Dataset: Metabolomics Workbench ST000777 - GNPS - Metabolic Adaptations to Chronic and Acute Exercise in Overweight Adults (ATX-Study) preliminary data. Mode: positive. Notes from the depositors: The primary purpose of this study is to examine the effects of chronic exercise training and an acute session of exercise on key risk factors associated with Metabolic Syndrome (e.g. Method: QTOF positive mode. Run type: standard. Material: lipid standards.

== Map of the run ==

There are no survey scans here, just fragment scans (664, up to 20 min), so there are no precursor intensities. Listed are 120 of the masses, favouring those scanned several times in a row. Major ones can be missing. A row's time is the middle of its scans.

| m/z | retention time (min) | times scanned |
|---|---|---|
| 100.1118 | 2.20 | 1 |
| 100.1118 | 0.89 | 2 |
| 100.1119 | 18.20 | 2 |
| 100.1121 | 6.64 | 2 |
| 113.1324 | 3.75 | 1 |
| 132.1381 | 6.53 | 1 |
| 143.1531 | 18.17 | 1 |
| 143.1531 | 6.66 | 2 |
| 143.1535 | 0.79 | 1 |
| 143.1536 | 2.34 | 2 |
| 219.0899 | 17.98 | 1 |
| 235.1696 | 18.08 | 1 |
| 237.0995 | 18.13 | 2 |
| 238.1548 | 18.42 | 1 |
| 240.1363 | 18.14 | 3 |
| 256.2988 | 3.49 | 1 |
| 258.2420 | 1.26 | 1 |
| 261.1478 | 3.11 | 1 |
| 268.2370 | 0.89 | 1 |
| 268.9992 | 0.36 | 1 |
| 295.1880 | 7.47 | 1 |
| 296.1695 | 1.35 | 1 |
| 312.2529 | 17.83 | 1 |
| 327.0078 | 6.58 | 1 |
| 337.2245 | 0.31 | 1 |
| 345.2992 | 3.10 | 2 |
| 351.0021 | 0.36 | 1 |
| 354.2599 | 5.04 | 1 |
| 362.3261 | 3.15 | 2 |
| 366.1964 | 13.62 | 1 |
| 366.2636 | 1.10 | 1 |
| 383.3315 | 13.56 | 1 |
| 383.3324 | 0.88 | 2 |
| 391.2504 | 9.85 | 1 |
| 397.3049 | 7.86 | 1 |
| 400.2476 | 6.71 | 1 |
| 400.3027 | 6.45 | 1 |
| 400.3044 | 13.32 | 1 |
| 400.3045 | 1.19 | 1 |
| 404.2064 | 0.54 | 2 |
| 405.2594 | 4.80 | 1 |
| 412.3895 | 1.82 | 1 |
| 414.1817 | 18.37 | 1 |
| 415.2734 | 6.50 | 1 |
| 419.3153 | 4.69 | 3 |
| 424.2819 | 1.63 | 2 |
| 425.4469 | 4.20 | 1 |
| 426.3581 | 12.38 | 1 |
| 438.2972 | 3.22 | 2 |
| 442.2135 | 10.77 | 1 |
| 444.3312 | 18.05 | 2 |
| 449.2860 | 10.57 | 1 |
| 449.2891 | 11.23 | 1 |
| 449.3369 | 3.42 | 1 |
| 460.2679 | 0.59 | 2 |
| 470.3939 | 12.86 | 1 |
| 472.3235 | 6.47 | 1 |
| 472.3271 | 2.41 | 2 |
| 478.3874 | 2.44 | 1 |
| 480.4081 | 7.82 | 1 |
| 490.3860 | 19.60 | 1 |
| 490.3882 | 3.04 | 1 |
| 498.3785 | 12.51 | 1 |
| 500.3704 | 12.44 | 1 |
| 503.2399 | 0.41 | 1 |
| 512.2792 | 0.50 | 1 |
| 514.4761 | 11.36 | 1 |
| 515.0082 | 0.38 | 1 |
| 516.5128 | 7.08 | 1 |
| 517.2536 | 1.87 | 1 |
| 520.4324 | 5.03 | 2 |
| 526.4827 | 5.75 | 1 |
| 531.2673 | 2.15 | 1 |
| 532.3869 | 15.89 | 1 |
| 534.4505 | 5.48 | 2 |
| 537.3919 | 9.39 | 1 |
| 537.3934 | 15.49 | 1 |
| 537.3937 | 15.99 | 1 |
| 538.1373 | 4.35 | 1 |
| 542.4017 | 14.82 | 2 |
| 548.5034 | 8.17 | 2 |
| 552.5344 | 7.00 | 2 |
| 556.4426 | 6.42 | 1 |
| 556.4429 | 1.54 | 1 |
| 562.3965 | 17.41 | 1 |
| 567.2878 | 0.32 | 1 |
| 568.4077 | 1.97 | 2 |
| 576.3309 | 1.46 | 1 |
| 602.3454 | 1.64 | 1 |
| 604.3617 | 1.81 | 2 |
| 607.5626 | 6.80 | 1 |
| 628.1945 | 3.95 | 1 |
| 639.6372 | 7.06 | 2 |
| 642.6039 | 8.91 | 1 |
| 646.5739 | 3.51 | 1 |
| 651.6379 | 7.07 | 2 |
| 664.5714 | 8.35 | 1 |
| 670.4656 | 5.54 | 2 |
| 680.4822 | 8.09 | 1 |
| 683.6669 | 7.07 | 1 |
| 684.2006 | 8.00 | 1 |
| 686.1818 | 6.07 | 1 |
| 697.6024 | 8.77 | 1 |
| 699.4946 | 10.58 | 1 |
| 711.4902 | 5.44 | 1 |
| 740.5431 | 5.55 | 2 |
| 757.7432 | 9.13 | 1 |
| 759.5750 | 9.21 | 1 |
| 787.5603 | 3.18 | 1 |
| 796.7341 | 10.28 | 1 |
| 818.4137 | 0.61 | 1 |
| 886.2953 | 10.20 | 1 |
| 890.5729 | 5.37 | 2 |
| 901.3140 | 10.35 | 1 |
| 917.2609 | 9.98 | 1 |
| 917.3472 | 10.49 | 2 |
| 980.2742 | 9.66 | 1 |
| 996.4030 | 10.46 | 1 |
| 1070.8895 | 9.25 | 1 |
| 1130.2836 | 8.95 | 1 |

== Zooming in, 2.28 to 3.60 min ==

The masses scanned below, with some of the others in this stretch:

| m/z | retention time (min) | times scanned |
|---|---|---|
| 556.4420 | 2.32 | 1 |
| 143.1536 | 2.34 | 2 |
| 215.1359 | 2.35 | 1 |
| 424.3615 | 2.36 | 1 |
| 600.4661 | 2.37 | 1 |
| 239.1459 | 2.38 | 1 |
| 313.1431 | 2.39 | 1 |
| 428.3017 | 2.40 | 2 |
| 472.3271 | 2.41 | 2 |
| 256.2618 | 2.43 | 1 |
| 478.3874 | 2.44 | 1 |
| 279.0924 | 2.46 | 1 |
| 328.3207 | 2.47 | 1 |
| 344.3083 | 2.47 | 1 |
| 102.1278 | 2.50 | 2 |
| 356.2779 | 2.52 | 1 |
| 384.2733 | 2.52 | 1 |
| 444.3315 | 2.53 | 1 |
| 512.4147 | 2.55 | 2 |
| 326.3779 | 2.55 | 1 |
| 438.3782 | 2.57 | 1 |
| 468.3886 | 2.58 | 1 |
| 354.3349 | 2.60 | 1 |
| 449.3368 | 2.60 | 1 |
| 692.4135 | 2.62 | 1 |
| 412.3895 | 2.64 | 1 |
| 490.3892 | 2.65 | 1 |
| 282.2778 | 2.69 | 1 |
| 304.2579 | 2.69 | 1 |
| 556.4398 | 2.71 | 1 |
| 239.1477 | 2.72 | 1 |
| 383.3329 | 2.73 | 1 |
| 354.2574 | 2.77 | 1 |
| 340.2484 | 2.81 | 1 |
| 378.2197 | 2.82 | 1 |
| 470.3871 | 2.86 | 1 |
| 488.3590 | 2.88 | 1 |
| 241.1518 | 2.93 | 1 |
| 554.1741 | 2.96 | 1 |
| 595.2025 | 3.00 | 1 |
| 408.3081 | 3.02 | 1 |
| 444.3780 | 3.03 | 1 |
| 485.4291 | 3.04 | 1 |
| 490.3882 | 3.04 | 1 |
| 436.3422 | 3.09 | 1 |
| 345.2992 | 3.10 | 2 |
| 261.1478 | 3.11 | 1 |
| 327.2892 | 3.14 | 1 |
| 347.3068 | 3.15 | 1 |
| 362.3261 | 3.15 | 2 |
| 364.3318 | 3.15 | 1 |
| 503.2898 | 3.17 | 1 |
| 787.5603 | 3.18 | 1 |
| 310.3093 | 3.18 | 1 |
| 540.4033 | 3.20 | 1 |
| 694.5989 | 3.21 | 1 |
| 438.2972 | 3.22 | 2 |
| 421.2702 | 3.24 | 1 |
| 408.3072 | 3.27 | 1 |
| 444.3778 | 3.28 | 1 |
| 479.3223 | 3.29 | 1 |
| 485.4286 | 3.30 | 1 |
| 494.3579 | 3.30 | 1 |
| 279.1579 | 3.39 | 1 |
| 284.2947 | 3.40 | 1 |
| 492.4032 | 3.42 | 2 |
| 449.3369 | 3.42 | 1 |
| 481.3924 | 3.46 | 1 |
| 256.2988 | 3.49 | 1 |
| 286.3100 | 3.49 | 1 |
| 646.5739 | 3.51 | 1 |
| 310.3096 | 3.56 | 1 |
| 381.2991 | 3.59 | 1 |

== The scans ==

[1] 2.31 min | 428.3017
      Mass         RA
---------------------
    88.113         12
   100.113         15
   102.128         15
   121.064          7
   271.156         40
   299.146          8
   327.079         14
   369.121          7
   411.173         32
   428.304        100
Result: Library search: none. No formula scored well. By mass alone: 102.128 C6H16N+, 100.113 C6H14N+, 88.113 C5H14N+.

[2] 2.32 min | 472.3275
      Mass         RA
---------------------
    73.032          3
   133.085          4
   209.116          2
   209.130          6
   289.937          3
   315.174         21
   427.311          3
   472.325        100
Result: Tentative composition C25H46NO7+. A better scan would help confirm this.

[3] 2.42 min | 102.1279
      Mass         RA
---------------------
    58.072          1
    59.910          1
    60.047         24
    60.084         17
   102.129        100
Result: Tentative composition C6H16N+.

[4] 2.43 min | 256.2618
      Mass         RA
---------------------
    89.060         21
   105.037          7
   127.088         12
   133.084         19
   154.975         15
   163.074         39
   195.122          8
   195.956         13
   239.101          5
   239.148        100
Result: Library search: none. No formula scored well.

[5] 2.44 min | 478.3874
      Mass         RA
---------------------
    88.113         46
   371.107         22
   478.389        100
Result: Tentative composition C29H52NO4+. A better scan would help confirm this.
Annotated peaks: 88.113: C5H14N+ | 478.389: precursor

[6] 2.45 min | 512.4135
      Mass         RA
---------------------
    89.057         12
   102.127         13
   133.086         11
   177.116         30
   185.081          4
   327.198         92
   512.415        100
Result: Ion formula C26H58NO8+; adduct and structure open.

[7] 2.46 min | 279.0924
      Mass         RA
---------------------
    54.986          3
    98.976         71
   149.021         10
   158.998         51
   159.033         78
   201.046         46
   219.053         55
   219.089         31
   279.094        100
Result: Likely metal adduct ion.

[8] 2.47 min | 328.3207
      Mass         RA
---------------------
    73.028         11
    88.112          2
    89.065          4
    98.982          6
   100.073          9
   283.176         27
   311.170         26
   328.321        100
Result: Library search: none. No formula scored well. By mass alone: 88.112 C5H14N+, 73.028 C3H5O2+.

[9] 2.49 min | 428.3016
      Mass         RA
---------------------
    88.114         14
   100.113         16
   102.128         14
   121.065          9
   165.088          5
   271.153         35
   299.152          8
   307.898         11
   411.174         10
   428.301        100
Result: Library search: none. No formula scored well. By mass alone: 102.128 C6H16N+, 100.113 C6H14N+.

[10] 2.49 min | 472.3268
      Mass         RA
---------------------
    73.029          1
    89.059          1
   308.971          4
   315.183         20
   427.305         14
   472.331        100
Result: Tentative composition C25H46NO7+. A better scan would help confirm this.

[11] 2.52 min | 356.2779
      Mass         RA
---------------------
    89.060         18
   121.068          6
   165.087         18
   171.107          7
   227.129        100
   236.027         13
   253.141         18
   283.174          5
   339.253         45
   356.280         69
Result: [M+NH4]+ of C20H34O4; a weak lead is CC(C)(C)CC(C)(C)c1ccc(OCCOCCOCCO)cc1 or something close to it.
Candidates for C20H34O4 [M+NH4]+, with the chance of each: CC(C)(C)CC(C)(C)c1ccc(OCCOCCOCCO)cc1, p=0.36 | other, p=0.64
Annotated peaks: 227.129: C12H19O4+ (loss of C8H19N) | 339.253: C20H35O4+ (loss of NH3) | 356.280: precursor

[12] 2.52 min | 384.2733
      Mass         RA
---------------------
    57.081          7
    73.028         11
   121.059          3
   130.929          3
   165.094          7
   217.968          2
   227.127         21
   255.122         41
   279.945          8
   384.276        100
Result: Ion formula C21H38NO5+; adduct and structure open. A better scan would help confirm this.
Annotated peaks: 73.028: C3H5O2+ | 227.127: C12H19O4+ (loss of C9H19NO) | 255.122: C13H19O5+ (loss of C8H19N) | 384.276: precursor

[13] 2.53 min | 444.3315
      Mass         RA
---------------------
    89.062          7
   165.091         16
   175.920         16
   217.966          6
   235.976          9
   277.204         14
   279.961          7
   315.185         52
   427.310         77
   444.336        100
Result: Ion formula C24H46NO6+; adduct and structure open. A better scan would help confirm this.

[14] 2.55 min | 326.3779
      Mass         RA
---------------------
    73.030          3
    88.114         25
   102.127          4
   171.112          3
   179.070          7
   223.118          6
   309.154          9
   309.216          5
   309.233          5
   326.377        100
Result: Tentative composition C22H48N+.

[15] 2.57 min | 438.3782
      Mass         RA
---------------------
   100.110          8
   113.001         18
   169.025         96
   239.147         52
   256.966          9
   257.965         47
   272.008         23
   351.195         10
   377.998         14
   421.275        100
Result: Tentative composition C23H52NO6+. This spectrum alone may not be enough to confirm it. Some main peaks are unassigned, so the spectrum may be mixed.

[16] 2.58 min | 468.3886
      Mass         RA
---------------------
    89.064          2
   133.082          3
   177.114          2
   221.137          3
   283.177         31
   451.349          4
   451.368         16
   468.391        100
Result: Tentative composition C24H54NO7+. A better scan would help confirm this.
Candidates for C24H50O7 [M+NH4]+, with the chance of each: Hexaethylene glycol monododecyl ether, CCCCCCCCCCCCOCCOCCOCCOCCOCCOCCO, p=0.33 | other, p=0.67
Annotated peaks: 283.177: C12H27O7+ (loss of C12H27N) | 468.391: precursor

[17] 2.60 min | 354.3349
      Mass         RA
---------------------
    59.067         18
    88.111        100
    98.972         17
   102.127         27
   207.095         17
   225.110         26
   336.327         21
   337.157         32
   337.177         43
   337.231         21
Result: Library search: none. No formula scored well. Mass differences fit H2O to 336.327. By mass alone: 102.127 C6H16N+, 88.111 C5H14N+.

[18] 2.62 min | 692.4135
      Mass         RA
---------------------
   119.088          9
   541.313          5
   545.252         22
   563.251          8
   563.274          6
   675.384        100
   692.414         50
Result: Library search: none. No formula scored well.

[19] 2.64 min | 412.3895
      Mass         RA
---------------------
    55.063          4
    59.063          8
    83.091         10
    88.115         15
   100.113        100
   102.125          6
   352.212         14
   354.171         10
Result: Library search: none. Formula candidates: C29H50N+ 0.14. By mass alone: 100.113 C6H14N+.

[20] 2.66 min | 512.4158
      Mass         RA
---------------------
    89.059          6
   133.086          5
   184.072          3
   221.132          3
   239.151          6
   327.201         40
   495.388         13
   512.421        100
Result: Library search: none. No formula scored well. Mass differences fit NH3 to 495.388. By mass alone: 89.059 C4H9O2+. Possible markers: 89.059 (polyethylene glycol unit).

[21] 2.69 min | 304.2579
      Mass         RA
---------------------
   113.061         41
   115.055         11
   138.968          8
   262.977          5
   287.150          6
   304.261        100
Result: Tentative composition C18H35NNaO+. This ion alone may not settle the call.

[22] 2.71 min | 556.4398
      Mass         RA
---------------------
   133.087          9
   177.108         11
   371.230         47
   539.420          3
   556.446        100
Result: [M+NH4]+ of C28H58O9; a weak lead is Octaethylene glycol monododecyl ether, CCCCCCCCCCCCOCCOCCOCCOCCOCCOCCOCCOCCO or something close to it. Likely class: Organooxygen compounds.
Candidates for C28H58O9 [M+NH4]+, with the chance of each: Octaethylene glycol monododecyl ether, CCCCCCCCCCCCOCCOCCOCCOCCOCCOCCOCCOCCO, p=0.41 | other, p=0.59
Annotated peaks: 133.087: C6H13O3+ | 371.230: C16H35O9+ (loss of C12H27N) | 539.420: C28H59O9+ (loss of NH3) | 556.446: precursor

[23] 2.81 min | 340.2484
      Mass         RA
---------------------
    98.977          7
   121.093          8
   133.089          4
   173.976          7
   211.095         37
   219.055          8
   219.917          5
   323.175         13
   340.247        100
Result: Tentative composition C19H34NO4+. A better scan would help confirm this.

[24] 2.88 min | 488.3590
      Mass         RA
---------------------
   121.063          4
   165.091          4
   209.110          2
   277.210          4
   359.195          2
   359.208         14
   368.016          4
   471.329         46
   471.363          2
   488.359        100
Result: [M+NH4]+ of C26H46O7; a weak lead is CC(C)(C)CC(C)(C)c1ccc(OCCOCCOCCOCCOCCOCCO)cc1 or something close to it. Likely class: Benzene and substituted derivatives.
Candidates for C26H46O7 [M+NH4]+, with the chance of each: CC(C)(C)CC(C)(C)c1ccc(OCCOCCOCCOCCOCCOCCO)cc1, p=0.44 | other, p=0.56
Annotated peaks: 165.091: C10H13O2+ | 359.208: C18H31O7+ (loss of C8H19N) | 471.329: C26H47O7+ (loss of NH3) | 488.359: precursor

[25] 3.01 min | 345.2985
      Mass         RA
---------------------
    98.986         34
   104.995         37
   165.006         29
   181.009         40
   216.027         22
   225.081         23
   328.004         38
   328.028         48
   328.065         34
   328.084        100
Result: Ion formula C20H41O4+; adduct and structure open. A better scan would help confirm this. Some main peaks are unassigned, so the spectrum may be mixed.

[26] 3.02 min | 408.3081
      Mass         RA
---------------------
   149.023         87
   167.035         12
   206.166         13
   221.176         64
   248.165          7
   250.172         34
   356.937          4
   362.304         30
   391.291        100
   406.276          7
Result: Ion formula C24H42NO4+; adduct and structure open.
Annotated peaks: 149.023: C8H5O3+ | 167.035: C8H7O4+ | 221.176: C11H25O4+ (loss of C13H17N) | 248.165: C15H22NO2+ (loss of C9H20O2) | 362.304: C23H40NO2+ (loss of CH2O2)

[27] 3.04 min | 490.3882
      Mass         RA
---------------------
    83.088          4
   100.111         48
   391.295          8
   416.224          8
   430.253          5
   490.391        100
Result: Tentative composition C30H52NO4+.
Annotated peaks: 100.111: C6H14N+ | 490.391: precursor

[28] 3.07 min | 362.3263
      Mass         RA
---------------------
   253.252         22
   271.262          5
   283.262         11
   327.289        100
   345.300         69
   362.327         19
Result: Likely the lipid MG 17:0 (C20H40O4, [M+NH4]+).
Annotated peaks: 253.252: C17H33O+ | 271.262: C17H35O2+ (loss of C3H9NO2) | 283.262: C18H35O2+ | 327.289: C20H39O3+ (loss of H2O + NH3) | 345.300: C20H41O4+ (loss of NH3) | 362.327: precursor

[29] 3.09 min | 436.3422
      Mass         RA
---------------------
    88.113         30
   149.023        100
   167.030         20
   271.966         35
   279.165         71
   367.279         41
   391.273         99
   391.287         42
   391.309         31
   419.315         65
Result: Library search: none. No formula scored well. Mass differences fit C2H7N to 391.287. By mass alone: 88.113 C5H14N+.

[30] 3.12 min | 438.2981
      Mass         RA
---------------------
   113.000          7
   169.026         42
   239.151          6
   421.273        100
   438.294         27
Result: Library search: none. Formula candidates: C21H45NO6P+ 0.72. Assuming C21H45NO6P+: fragments: 421.273 C21H42O6P+, 169.026 C4H10O5P+, 113.000 CH6O4P+. Mass differences fit NH3 to 421.273.

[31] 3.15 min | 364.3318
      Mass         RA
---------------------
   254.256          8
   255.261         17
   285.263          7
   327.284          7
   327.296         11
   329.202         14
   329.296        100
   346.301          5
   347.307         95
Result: Tentative composition C20H44NO4+. What was isolated is the M+2 isotope of that ion.

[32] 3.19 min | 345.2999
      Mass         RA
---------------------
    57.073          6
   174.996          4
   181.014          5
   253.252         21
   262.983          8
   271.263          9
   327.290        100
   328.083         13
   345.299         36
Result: Comes out with scan 28, and the two masses fit one molecule, C20H40O4, as [M+NH4]+ there and [M+H]+ here. That would make the ion C20H41O4+.
Annotated peaks: 253.252: C17H33O+ (loss of C3H8O3) | 271.263: C17H35O2+ (loss of C3H6O2) | 327.290: C20H39O3+ (loss of H2O) | 345.299: precursor

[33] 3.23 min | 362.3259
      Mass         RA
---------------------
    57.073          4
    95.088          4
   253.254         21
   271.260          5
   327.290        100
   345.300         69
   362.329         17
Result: Likely the lipid MG 17:0 (C20H40O4, [M+NH4]+).
Annotated peaks: 253.254: C17H33O+ | 327.290: C20H39O3+ (loss of H2O + NH3) | 345.300: C20H41O4+ (loss of NH3) | 362.329: precursor

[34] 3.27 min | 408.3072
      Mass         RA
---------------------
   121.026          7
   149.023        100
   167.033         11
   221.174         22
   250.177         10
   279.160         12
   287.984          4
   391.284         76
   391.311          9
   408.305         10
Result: C24H42NO4+; most likely C24H38O4 as [M+NH4]+. No structure assigned. Likely class: Benzene and substituted derivatives.
Annotated peaks: 149.023: C8H5O3+ | 167.033: C8H7O4+ | 221.174: C11H25O4+ (loss of C13H17N) | 279.160: C16H23O4+ (loss of C8H19N) | 391.284: C24H39O4+ (loss of NH3)

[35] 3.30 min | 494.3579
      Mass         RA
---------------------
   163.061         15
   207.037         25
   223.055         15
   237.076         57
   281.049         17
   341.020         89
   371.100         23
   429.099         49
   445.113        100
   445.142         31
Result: Likely siloxane background ion.

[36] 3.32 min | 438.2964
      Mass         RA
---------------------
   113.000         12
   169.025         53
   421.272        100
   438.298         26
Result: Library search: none. Formula candidates: C21H45NO6P+ 0.66. Assuming C21H45NO6P+: assigned ions: 421.272 C21H42O6P+, 169.025 C4H10O5P+, 113.000 CH6O4P+. Mass differences fit NH3 to 421.272.

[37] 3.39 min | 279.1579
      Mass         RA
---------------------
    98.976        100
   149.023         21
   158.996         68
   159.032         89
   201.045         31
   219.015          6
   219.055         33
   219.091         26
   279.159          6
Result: Probably not a sample metabolite as such: calcium adduct ion, CaC10H27N2O4+.

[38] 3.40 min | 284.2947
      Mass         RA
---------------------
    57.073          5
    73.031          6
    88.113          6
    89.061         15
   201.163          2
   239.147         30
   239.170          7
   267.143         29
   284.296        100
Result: Tentative composition C18H38NO+.

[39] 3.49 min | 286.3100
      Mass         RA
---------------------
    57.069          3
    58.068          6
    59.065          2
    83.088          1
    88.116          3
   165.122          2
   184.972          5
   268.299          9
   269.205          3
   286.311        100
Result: C18H40NO+; most likely C18H39NO as [M+H]+. No structure assigned.

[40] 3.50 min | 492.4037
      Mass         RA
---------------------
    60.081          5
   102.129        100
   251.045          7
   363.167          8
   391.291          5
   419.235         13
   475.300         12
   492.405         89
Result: Tentative composition C28H55NNaO4+. This ion alone may not settle the call.
Annotated peaks: 60.081: C3H10N+ | 102.129: C6H16N+ | 492.405: precursor

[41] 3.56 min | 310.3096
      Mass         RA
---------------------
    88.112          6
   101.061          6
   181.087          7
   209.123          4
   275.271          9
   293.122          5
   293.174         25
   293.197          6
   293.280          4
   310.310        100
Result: Tentative composition C20H40NO+. A better scan would help confirm this.

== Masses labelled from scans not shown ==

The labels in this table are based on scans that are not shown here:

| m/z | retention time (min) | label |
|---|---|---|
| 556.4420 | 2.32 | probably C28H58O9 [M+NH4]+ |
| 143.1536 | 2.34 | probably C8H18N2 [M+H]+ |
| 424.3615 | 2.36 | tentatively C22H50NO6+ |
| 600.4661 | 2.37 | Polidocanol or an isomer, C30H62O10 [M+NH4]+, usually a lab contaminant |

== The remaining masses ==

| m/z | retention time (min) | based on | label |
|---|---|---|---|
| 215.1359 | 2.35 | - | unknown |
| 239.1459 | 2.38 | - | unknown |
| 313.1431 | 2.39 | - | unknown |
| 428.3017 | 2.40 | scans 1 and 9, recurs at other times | unknown (perhaps background, or a peak's tail) |
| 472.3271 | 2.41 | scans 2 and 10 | tentatively C25H46NO7+ |
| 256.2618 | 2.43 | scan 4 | unknown |
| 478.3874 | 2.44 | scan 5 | tentatively C29H52NO4+ |
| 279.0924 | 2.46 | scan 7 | probably a metal adduct ion |
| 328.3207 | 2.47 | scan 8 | unknown |
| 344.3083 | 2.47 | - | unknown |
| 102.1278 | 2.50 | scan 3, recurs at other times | tentatively C6H16N+ (perhaps background, or a peak's tail) |
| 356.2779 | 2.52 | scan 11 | tentatively CC(C)(C)CC(C)(C)c1ccc(OCCOCCOCCO)cc1 or an isomer, C20H34O4 [M+NH4]+, usually a lab contaminant |
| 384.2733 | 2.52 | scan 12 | probably C21H38NO5+ |
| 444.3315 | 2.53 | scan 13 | probably C24H46NO6+ |
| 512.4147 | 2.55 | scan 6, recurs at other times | probably C26H58NO8+ (perhaps background, or a peak's tail) |
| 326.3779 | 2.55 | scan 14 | tentatively C22H48N+ |
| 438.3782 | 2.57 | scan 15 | tentatively C23H52NO6+ (the spectrum may be mixed) |
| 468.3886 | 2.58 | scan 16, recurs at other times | tentatively C24H54NO7+ (perhaps background, or a peak's tail) |
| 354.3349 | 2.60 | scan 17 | unknown |
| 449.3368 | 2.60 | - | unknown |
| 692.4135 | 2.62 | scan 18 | unknown |
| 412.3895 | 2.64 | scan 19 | unknown |
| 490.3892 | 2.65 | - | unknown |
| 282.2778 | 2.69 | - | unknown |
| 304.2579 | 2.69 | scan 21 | tentatively C18H35NNaO+ |
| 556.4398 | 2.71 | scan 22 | tentatively Octaethylene glycol monododecyl ether or an isomer, C28H58O9 [M+NH4]+, usually a lab contaminant |
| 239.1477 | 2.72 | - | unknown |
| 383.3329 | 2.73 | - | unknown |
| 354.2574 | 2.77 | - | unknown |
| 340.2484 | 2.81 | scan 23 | tentatively C19H34NO4+ |
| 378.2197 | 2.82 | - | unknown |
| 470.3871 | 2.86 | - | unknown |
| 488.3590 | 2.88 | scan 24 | tentatively CC(C)(C)CC(C)(C)c1ccc(OCCOCCOCCOCCOCCOCCO)cc1 or an isomer, C26H46O7 [M+NH4]+, usually a lab contaminant |
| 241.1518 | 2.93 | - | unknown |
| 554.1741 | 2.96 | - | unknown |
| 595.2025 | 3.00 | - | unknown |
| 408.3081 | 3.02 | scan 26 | C24H42NO4+ |
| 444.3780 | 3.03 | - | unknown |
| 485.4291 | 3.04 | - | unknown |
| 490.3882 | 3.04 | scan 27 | tentatively C30H52NO4+ |
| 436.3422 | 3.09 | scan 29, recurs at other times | unknown (perhaps background, or a peak's tail) |
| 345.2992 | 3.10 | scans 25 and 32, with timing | probably [M+H]+ of the molecule that gives 362.3261 (likely MG 17:0) |
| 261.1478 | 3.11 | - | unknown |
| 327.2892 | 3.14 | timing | probably [M+H-H2O]+ of the molecule that gives 362.3261 (likely MG 17:0) |
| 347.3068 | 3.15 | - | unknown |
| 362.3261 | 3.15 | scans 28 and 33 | likely MG 17:0, C20H40O4 [M+NH4]+ |
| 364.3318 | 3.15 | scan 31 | perhaps an isotope peak of C20H44NO4+ |
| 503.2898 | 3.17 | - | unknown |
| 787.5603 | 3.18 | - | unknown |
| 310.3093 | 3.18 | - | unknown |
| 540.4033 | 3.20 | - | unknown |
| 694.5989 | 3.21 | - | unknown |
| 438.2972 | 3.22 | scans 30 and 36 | unknown |
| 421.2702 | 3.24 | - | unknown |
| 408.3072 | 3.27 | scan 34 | probably C24H38O4 [M+NH4]+ |
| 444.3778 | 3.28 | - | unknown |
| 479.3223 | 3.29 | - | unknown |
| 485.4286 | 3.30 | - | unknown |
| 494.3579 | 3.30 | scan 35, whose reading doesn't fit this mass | unknown |
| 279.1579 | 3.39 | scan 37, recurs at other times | probably a calcium adduct ion (perhaps background, or a peak's tail) |
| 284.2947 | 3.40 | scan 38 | tentatively C18H38NO+ |
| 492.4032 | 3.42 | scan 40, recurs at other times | tentatively C28H55NNaO4+ (perhaps background, or a peak's tail) |
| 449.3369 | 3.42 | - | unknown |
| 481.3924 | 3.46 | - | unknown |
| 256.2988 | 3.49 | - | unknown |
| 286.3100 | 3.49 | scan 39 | probably C18H39NO [M+H]+ |
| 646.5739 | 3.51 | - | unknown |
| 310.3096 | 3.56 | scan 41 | tentatively C20H40NO+ |
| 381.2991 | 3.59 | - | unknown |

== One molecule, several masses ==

- At 3.15 min, 3 masses probably come from one molecule, likely MG 17:0 (C20H40O4): 362.3261 [M+NH4]+, 345.2992 [M+H]+ and 327.2892 [M+H-H2O]+.